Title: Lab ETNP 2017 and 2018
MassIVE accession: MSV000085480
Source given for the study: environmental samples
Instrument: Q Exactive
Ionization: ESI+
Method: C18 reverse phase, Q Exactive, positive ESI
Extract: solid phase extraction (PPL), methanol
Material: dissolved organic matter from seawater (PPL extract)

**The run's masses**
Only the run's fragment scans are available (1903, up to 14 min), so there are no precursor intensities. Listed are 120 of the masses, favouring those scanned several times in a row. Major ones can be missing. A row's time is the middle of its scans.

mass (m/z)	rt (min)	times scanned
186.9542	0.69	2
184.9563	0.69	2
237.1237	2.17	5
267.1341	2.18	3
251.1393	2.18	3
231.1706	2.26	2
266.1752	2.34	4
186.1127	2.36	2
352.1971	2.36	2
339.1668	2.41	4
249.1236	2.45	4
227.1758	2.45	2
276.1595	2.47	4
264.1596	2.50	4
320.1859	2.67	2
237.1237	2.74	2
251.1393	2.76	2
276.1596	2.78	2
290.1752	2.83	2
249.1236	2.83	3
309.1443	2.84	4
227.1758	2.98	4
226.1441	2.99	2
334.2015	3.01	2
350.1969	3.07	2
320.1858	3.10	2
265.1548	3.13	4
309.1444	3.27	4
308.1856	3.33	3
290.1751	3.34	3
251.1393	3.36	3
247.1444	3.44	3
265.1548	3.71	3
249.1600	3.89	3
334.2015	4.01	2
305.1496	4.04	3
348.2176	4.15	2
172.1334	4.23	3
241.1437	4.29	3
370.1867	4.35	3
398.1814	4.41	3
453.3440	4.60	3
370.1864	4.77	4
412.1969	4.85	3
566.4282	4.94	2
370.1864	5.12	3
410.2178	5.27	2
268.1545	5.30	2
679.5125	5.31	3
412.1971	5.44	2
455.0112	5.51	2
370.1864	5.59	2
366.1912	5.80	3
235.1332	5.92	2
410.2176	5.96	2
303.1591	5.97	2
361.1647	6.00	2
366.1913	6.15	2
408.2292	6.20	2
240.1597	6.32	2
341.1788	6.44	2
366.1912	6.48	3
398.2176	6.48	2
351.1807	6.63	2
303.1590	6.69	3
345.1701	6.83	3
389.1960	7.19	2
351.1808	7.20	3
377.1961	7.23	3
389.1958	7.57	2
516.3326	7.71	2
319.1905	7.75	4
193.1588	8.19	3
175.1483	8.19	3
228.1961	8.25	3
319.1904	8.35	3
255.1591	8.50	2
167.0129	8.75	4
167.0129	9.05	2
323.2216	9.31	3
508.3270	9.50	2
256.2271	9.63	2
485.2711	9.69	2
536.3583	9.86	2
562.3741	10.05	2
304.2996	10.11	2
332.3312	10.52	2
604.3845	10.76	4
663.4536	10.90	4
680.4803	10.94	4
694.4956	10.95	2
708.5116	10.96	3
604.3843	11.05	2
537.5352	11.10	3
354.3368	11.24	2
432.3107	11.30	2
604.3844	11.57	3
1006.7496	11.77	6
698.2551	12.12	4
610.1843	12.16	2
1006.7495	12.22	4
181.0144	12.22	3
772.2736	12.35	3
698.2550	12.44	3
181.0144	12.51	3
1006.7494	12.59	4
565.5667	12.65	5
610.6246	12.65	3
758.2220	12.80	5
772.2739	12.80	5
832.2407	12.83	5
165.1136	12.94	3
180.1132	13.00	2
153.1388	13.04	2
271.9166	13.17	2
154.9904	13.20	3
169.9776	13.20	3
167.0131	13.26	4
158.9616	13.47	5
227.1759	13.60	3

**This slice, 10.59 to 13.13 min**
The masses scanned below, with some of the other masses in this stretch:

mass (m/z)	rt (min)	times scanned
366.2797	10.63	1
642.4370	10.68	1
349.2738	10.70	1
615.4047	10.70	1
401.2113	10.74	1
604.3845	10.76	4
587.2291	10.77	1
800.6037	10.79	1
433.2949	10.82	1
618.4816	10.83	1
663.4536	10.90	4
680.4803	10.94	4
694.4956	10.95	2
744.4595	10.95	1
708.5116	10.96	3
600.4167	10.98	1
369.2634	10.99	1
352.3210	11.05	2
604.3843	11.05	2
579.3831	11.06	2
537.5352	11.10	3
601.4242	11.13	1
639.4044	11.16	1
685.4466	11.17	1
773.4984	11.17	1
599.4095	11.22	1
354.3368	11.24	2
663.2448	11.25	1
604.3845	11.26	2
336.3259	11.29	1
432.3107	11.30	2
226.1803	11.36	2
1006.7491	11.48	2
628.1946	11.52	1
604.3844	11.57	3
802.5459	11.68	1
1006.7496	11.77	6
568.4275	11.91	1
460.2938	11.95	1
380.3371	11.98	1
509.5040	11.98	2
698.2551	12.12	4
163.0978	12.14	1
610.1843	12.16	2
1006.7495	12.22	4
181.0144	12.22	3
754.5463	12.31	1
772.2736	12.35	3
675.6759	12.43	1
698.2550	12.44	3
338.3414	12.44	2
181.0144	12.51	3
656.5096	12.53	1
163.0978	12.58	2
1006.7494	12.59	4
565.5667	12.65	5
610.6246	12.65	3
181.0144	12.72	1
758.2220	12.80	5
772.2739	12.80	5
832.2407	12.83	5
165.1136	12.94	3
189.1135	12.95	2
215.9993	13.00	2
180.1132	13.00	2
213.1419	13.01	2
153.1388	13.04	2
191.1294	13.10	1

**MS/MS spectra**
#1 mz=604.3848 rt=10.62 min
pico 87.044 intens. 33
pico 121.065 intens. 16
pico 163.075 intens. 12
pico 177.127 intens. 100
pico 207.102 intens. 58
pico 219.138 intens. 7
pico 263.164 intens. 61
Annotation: [M+NH4]+ of C34H50O8, probably Cc1cc(CCC(=O)OCCOCCOCCOC(=O)CCc2cc(C)c(O)c(C(C)(C)C)c2)cc(C(C)(C)C)c1O. Class: Benzene and substituted derivatives.
Structure candidates for C34H50O8 [M+NH4]+, most likely first:
- Cc1cc(CCC(=O)OCCOCCOCCOC(=O)CCc2cc(C)c(O)c(C(C)(C)C)c2)cc(C(C)(C)C)c1O: 0.85
- not listed: 0.15
Assigned peaks:
- 87.044 = C4H7O2+
- 121.065 = C8H9O+
- 163.075 = C10H11O2+
- 177.127 = C12H17O+ (piece *Cc1cc(C)c(O)c(C(C)(C)C)c1)
- 207.102 = C12H15O3+
- 219.138 = C14H19O2+ (piece *C(=O)CCc1cc(C)c(O)c(C(C)(C)C)c1)
- 263.164 = C16H23O3+ (piece *CCOC(=O)CCc1cc(C)c(O)c(C(C)(C)C)c1)

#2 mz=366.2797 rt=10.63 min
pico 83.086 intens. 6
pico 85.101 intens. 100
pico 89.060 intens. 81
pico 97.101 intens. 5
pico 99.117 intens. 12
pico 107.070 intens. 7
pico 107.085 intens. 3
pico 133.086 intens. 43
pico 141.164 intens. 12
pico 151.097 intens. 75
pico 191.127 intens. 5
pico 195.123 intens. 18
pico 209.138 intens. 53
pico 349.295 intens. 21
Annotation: Low-mass fragments fit 141.164 C10H21+, 133.086 C6H13O3+, 107.070 C4H11O3+, 99.117 C7H15+, 89.060 C4H9O2+, 85.101 C6H13+, 83.086 C6H11+.

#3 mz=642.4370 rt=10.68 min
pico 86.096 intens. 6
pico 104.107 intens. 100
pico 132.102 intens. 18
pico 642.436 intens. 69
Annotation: Best ion formula, uncertain: C38H60NO7+.
Structure candidates for C38H59NO7 [M+H]+, most likely first:
- CCC=CCC=CCC=CCC=CCC=CCC=CCC=CCC=CCCC(=O)OCC(O)COC(OCC[N+](C)(C)C)C(=O)[O-] (in silico): 0.14
- not listed: 0.86
Assigned peaks:
- 86.096 = C5H12N+
- 104.107 = C5H14NO+
- 132.102 = C6H14NO2+
- 642.436 = C38H60NO7+ precursor

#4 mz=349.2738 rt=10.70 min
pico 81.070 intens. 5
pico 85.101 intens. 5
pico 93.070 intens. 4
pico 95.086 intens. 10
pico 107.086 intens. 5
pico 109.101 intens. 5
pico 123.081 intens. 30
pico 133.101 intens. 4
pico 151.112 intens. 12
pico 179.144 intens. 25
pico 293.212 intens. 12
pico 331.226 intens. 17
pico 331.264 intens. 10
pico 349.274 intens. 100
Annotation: Tentatively the lipid FA 22:4;O (C22H36O3, [M+H]+).
Assigned peaks:
- 81.070 = C6H9+
- 85.101 = C6H13+
- 93.070 = C7H9+
- 95.086 = C7H11+
- 107.086 = C8H11+
- 109.101 = C8H13+
- 123.081 = C8H11O+
- 133.101 = C10H13+
- 151.112 = C10H15O+ (C12H22O2 lost)
- 179.144 = C12H19O+ (C10H18O2 lost)
- 293.212 = C18H29O3+ (C4H8 lost)
- 331.264 = C22H35O2+ (H2O lost)
- 349.274 = C22H37O3+ precursor

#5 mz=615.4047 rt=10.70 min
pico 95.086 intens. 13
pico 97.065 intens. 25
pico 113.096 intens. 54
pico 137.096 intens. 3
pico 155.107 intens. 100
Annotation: Best ion formula, uncertain: C40H55O5+.
Assigned peaks:
- 95.086 = C7H11+
- 97.065 = C6H9O+
- 113.096 = C7H13O+
- 155.107 = C9H15O2+

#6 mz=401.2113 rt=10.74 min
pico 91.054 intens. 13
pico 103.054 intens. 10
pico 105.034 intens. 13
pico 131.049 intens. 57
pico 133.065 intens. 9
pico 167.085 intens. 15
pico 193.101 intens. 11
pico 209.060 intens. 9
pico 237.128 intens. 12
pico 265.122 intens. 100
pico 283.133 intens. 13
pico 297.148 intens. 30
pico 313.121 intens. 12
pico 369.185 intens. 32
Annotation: Neutral losses: CH4O to 369.185. Ranked ion formulas (unconfirmed): C27H29O3+, score 0.86. Under C27H29O3+: fragment formulas: 369.185 C26H25O2+, 313.121 C22H17O2+, 297.148 C19H21O3+, 283.133 C18H19O3+, 265.122 C18H17O2+, 237.128 C17H17O+, 209.060 C14H9O2+, 193.101 C15H13+, 167.085 C13H11+, 133.065 C9H9O+, 131.049 C9H7O+, 105.034 C7H5O+, 103.054 C8H7+, 91.054 C7H7+.

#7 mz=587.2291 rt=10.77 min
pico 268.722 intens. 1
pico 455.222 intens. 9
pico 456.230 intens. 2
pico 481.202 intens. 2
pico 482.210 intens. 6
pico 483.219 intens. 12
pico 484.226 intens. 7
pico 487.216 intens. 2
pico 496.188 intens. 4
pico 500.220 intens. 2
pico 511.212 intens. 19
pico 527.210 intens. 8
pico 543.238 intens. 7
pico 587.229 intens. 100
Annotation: C35H31N4O5+; most likely C35H30N4O5 as [M+H]+. No structure assigned. Class: Tetrapyrroles and derivatives.
Assigned peaks:
- 483.219 = C32H27N4O+ (C3H4O4 lost)
- 487.216 = C33H29NO3+•
- 496.188 = C29H26N3O5+ (C6H5N lost)
- 511.212 = C33H27N4O2+ (C2H4O3 lost)
- 543.238 = C34H31N4O3+ (CO2 lost)
- 587.229 = C35H31N4O5+ precursor

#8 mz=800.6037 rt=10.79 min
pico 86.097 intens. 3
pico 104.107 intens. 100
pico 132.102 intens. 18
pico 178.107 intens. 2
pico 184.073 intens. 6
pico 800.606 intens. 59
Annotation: Best ion formula, uncertain: C48H82NO8+.
Assigned peaks:
- 104.107 = C5H14NO+
- 132.102 = C6H14NO2+
- 800.606 = C48H82NO8+ precursor

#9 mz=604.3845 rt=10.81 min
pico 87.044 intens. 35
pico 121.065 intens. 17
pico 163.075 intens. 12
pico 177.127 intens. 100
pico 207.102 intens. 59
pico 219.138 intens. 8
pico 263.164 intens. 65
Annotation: [M+NH4]+ of C34H50O8, probably Cc1cc(CCC(=O)OCCOCCOCCOC(=O)CCc2cc(C)c(O)c(C(C)(C)C)c2)cc(C(C)(C)C)c1O.
Structure candidates for C34H50O8 [M+NH4]+, most likely first:
- Cc1cc(CCC(=O)OCCOCCOCCOC(=O)CCc2cc(C)c(O)c(C(C)(C)C)c2)cc(C(C)(C)C)c1O: 0.85
- not listed: 0.15
Assigned peaks:
- 87.044 = C4H7O2+
- 121.065 = C8H9O+
- 163.075 = C10H11O2+
- 177.127 = C12H17O+ (piece *Cc1cc(C)c(O)c(C(C)(C)C)c1)
- 207.102 = C12H15O3+
- 219.138 = C14H19O2+ (piece *C(=O)CCc1cc(C)c(O)c(C(C)(C)C)c1)
- 263.164 = C16H23O3+ (piece *CCOC(=O)CCc1cc(C)c(O)c(C(C)(C)C)c1)

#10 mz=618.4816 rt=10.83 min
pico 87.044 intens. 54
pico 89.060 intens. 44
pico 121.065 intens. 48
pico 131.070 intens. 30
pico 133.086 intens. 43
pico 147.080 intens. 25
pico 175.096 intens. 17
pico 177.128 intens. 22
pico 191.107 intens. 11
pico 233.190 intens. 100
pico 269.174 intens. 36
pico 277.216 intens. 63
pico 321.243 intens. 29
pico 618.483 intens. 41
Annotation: Low-mass fragments fit 133.086 C6H13O3+, 131.070 C6H11O3+, 121.065 C8H9O+, 89.060 C4H9O2+, 87.044 C4H7O2+.

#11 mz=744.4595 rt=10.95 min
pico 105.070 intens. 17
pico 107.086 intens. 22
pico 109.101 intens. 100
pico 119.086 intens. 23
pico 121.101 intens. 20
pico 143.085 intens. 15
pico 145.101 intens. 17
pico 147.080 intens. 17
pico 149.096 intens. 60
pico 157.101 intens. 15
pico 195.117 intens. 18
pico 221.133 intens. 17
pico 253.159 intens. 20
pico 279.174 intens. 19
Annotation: Low-mass fragments fit 157.101 C12H13+, 149.096 C10H13O+, 145.101 C11H13+, 143.085 C11H11+, 121.101 C9H13+, 119.086 C9H11+, 109.101 C8H13+, 107.086 C8H11+, 105.070 C8H9+. Ranked ion formulas (unconfirmed): C42H67NO8P+, score 0.15.

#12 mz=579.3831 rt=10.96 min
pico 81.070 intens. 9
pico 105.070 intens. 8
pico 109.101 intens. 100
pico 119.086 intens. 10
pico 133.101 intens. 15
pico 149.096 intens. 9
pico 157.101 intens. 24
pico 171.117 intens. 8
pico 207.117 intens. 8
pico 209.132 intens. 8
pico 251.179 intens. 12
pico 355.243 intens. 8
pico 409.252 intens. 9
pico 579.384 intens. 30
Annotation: Ranked ion formulas (unconfirmed): C40H51O3+, score 0.61. If right, neutral C40H50O3, [M+H]+. Under C40H51O3+: assigned product ions: 409.252 C30H33O+, 355.243 C27H31+, 251.179 C19H23+, 209.132 C16H17+, 207.117 C16H15+, 171.117 C13H15+, 157.101 C12H13+, 149.096 C10H13O+, 133.101 C10H13+, 119.086 C9H11+, 109.101 C8H13+, 105.070 C8H9+, 81.070 C6H9+.

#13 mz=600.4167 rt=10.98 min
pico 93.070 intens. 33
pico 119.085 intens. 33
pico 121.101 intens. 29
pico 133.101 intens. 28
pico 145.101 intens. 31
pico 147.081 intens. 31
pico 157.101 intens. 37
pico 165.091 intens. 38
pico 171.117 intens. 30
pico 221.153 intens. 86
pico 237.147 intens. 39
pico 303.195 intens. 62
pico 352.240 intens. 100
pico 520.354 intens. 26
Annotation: Low-mass fragments fit 171.117 C13H15+, 157.101 C12H13+, 145.101 C11H13+, 133.101 C10H13+, 121.101 C9H13+, 119.085 C9H11+, 93.070 C7H9+. Ranked ion formulas (unconfirmed): C36H59NO4P+, score 0.12.

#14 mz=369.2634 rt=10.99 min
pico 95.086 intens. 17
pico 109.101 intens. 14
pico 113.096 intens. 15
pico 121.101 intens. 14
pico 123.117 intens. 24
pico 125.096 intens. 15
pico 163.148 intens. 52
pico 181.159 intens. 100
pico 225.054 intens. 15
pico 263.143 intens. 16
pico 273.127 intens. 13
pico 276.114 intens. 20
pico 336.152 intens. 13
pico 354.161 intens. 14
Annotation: Best ion formula, uncertain: C21H37O5+.
Assigned peaks:
- 95.086 = C7H11+
- 109.101 = C8H13+
- 113.096 = C7H13O+
- 121.101 = C9H13+
- 123.117 = C9H15+
- 125.096 = C8H13O+
- 163.148 = C12H19+
- 181.159 = C12H21O+ (C9H16O4 lost)

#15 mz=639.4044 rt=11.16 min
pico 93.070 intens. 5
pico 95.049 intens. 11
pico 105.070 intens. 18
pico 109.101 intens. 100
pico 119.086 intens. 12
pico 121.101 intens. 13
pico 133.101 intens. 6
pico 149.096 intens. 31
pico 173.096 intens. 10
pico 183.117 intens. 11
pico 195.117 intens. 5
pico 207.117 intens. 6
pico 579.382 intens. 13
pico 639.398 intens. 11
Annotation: C42H55O5+; most likely C42H54O5 as [M+H]+. No structure assigned.
Assigned peaks:
- 93.070 = C7H9+
- 95.049 = C6H7O+
- 105.070 = C8H9+
- 109.101 = C8H13+
- 119.086 = C9H11+
- 121.101 = C9H13+
- 133.101 = C10H13+
- 149.096 = C10H13O+
- 173.096 = C12H13O+
- 183.117 = C14H15+
- 195.117 = C15H15+
- 207.117 = C16H15+
- 579.382 = C40H51O3+ (C2H4O2 lost)
- 639.398 = C42H55O5+ precursor

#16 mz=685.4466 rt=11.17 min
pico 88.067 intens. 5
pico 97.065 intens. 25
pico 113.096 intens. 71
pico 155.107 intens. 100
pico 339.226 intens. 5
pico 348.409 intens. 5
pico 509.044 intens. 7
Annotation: Low-mass fragments fit 155.107 C9H15O2+, 113.096 C7H13O+, 97.065 C6H9O+. Ranked ion formulas (unconfirmed): C44H61O6+, score 0.43.

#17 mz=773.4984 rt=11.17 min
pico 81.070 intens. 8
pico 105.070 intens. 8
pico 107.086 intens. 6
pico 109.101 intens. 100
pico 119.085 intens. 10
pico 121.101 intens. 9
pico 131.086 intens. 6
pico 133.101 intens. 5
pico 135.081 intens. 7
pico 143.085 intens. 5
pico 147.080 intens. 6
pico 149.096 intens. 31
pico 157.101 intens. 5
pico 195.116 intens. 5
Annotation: Tentatively 19'-Hexanoyloxyfucoxanthin, CCCCCC(=O)OCC(C=C=C1C(C)(C)CC(OC(C)=O)CC1(C)O)=CC=CC(C)=CC=CC=C(C)C=CC=C(C)C(=O)CC12OC1(C)CC(O)CC2(C)C or a related isomer (C48H68O8, [M+H]+).
Structure candidates for C48H68O8 [M+H]+, most likely first:
- 19'-Hexanoyloxyfucoxanthin, CCCCCC(=O)OCC(C=C=C1C(C)(C)CC(OC(C)=O)CC1(C)O)=CC=CC(C)=CC=CC=C(C)C=CC=C(C)C(=O)CC12OC1(C)CC(O)CC2(C)C: 0.35
- not listed: 0.65
Assigned peaks:
- 81.070 = C6H9+
- 105.070 = C8H9+
- 107.086 = C8H11+
- 109.101 = C8H13+
- 119.085 = C9H11+
- 121.101 = C9H13+
- 131.086 = C10H11+
- 133.101 = C10H13+
- 135.081 = C9H11O+
- 143.085 = C11H11+
- 147.080 = C10H11O+
- 149.096 = C10H13O+
- 157.101 = C12H13+
- 195.116 = C15H15+

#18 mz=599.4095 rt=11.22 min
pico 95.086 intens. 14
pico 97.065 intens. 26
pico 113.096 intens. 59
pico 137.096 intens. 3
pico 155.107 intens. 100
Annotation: Best ion formula, uncertain: C40H55O4+.
Assigned peaks:
- 95.086 = C7H11+
- 97.065 = C6H9O+
- 113.096 = C7H13O+
- 155.107 = C9H15O2+

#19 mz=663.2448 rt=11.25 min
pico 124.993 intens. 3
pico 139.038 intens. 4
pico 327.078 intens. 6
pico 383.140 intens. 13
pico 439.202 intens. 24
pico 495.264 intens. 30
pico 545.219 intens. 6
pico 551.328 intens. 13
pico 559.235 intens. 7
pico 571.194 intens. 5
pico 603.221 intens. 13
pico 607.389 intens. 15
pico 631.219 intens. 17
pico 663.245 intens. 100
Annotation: Neutral losses: CH4O to 631.219, C2H4O2 to 603.221.

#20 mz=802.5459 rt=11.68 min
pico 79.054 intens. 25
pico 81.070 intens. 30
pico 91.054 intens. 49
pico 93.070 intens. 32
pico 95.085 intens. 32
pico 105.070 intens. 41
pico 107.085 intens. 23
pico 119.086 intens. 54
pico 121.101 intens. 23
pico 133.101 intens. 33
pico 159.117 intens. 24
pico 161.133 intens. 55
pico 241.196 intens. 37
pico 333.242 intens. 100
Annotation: Low-mass fragments fit 161.133 C12H17+, 159.117 C12H15+, 133.101 C10H13+, 121.101 C9H13+, 119.086 C9H11+, 107.085 C8H11+, 105.070 C8H9+, 95.085 C7H11+, 93.070 C7H9+, 91.054 C7H7+, 81.070 C6H9+, 79.054 C6H7+.

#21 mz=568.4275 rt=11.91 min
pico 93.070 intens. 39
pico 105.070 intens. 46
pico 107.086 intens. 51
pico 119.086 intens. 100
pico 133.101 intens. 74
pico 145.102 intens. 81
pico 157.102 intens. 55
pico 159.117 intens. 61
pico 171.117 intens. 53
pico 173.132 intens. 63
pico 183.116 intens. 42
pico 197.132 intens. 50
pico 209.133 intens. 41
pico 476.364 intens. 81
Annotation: Low-mass fragments fit 173.132 C13H17+, 171.117 C13H15+, 159.117 C12H15+, 157.102 C12H13+, 145.102 C11H13+, 133.101 C10H13+, 119.086 C9H11+, 107.086 C8H11+, 105.070 C8H9+, 93.070 C7H9+. Ranked ion formulas (unconfirmed): C36H59NO2P+, score 0.14.

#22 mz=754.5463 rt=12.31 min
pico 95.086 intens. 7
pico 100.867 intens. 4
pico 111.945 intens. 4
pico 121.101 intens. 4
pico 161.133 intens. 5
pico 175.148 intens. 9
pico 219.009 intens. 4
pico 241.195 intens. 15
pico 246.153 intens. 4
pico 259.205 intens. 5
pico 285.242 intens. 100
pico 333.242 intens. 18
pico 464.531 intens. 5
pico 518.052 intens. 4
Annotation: Ranked ion formulas (unconfirmed): C42H76NO10+, score 0.80. If right, neutral C42H75NO10, [M+H]+. Under C42H76NO10+: fragments: 333.242 C21H33O3+, 285.242 C17H33O3+, 259.205 C18H27O+, 241.195 C18H25+, 175.148 C13H19+, 161.133 C12H17+, 95.086 C7H11+.

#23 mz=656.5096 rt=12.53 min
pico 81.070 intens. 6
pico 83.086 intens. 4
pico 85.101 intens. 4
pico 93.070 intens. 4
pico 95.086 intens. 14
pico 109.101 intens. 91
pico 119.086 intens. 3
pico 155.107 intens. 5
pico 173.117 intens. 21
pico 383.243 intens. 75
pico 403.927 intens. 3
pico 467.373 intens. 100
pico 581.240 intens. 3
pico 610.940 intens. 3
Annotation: Best ion formula, uncertain: C37H70NO8+.
Assigned peaks:
- 81.070 = C6H9+
- 83.086 = C6H11+
- 95.086 = C7H11+
- 109.101 = C8H13+
- 155.107 = C9H15O2+
- 173.117 = C9H17O3+
- 383.243 = C21H35O6+
- 467.373 = C28H51O5+ (C9H19NO3 lost)

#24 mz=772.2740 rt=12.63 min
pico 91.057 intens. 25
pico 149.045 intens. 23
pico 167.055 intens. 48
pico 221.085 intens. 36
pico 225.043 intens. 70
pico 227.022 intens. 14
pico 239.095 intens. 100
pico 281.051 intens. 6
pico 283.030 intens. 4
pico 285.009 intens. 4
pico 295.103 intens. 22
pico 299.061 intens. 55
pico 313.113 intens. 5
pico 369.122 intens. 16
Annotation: Likely siloxane background ion.

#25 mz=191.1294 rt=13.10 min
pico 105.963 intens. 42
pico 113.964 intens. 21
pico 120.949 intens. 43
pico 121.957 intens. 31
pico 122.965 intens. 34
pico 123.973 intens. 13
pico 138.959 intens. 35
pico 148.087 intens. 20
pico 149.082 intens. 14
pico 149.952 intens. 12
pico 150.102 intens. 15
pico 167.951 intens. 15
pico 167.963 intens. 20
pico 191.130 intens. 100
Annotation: Best ion formula, uncertain: C10H15N4+. This spectrum alone may not be enough to confirm it. Some main peaks are unassigned, so the spectrum may be mixed.

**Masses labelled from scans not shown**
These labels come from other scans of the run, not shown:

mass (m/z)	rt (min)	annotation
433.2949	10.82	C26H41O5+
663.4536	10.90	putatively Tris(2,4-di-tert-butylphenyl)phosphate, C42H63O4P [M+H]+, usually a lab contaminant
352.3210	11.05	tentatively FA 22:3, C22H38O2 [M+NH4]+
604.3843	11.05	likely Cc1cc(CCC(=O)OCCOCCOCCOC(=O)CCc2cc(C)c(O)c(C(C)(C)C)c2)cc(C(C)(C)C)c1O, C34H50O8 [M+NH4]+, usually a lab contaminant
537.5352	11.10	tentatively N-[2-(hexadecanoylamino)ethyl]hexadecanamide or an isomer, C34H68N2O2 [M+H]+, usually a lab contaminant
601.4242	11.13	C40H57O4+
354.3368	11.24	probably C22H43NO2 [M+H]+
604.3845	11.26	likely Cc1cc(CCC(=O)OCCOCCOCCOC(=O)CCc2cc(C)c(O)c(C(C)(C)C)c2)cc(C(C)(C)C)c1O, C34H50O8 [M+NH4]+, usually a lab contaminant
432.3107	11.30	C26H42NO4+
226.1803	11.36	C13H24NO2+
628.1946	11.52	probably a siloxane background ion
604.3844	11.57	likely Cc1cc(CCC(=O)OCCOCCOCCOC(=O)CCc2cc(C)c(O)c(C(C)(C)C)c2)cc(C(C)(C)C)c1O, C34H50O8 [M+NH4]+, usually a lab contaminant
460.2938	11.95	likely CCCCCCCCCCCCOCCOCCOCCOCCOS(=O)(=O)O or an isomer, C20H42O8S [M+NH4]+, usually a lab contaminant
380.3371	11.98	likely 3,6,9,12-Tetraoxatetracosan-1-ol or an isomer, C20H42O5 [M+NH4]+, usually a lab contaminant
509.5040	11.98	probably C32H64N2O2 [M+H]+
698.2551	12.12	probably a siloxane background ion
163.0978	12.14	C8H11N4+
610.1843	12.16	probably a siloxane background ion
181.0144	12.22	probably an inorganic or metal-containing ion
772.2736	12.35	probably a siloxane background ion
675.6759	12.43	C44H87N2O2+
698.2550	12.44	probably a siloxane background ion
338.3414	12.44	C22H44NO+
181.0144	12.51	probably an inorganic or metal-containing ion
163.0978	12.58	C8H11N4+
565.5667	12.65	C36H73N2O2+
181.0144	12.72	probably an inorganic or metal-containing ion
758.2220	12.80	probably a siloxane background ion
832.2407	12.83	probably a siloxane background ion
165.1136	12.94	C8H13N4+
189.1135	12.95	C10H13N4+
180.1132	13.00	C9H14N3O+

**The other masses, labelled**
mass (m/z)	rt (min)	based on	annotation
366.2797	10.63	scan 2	unknown
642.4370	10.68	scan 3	tentatively C38H60NO7+
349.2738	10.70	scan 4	tentatively FA 22:4;O, C22H36O3 [M+H]+
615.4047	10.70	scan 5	tentatively C40H55O5+
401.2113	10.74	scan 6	unknown
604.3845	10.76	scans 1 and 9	likely Cc1cc(CCC(=O)OCCOCCOCCOC(=O)CCc2cc(C)c(O)c(C(C)(C)C)c2)cc(C(C)(C)C)c1O, C34H50O8 [M+NH4]+, usually a lab contaminant
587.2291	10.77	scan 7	probably C35H30N4O5 [M+H]+
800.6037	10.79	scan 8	tentatively C48H82NO8+
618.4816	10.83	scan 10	unknown
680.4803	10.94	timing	probably [M+NH4]+ of the molecule that gives 663.4536 (putatively Tris(2,4-di-tert-butylphenyl)phosphate), usually a lab contaminant
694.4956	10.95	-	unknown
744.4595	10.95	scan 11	unknown
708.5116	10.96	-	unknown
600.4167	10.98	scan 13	unknown
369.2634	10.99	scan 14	tentatively C21H37O5+
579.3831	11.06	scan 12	unknown
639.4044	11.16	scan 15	probably C42H54O5 [M+H]+
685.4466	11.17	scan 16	unknown
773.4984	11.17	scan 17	tentatively 19'-Hexanoyloxyfucoxanthin or an isomer, C48H68O8 [M+H]+
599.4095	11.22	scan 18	tentatively C40H55O4+
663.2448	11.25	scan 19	unknown
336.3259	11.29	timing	probably [M+H-H2O]+ of the molecule that gives 354.3368 (C22H43NO2)
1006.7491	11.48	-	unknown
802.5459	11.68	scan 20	unknown
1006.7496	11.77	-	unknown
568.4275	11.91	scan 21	unknown
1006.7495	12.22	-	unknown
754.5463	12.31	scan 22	unknown
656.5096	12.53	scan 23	tentatively C37H70NO8+
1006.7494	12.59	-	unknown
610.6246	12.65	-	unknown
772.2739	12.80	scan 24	probably a siloxane background ion
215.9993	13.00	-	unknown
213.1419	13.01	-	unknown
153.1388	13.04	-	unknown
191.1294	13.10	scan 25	tentatively C10H15N4+ (the spectrum may be mixed)

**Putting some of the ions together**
- At 10.90 min, 2 masses probably come from one molecule, putatively Tris(2,4-di-tert-butylphenyl)phosphate (C42H63O4P), usually a lab contaminant: 663.4536 [M+H]+ and 680.4803 [M+NH4]+.
- At 11.24 min, 2 masses probably come from one molecule, C22H43NO2: 354.3368 [M+H]+ and 336.3259 [M+H-H2O]+.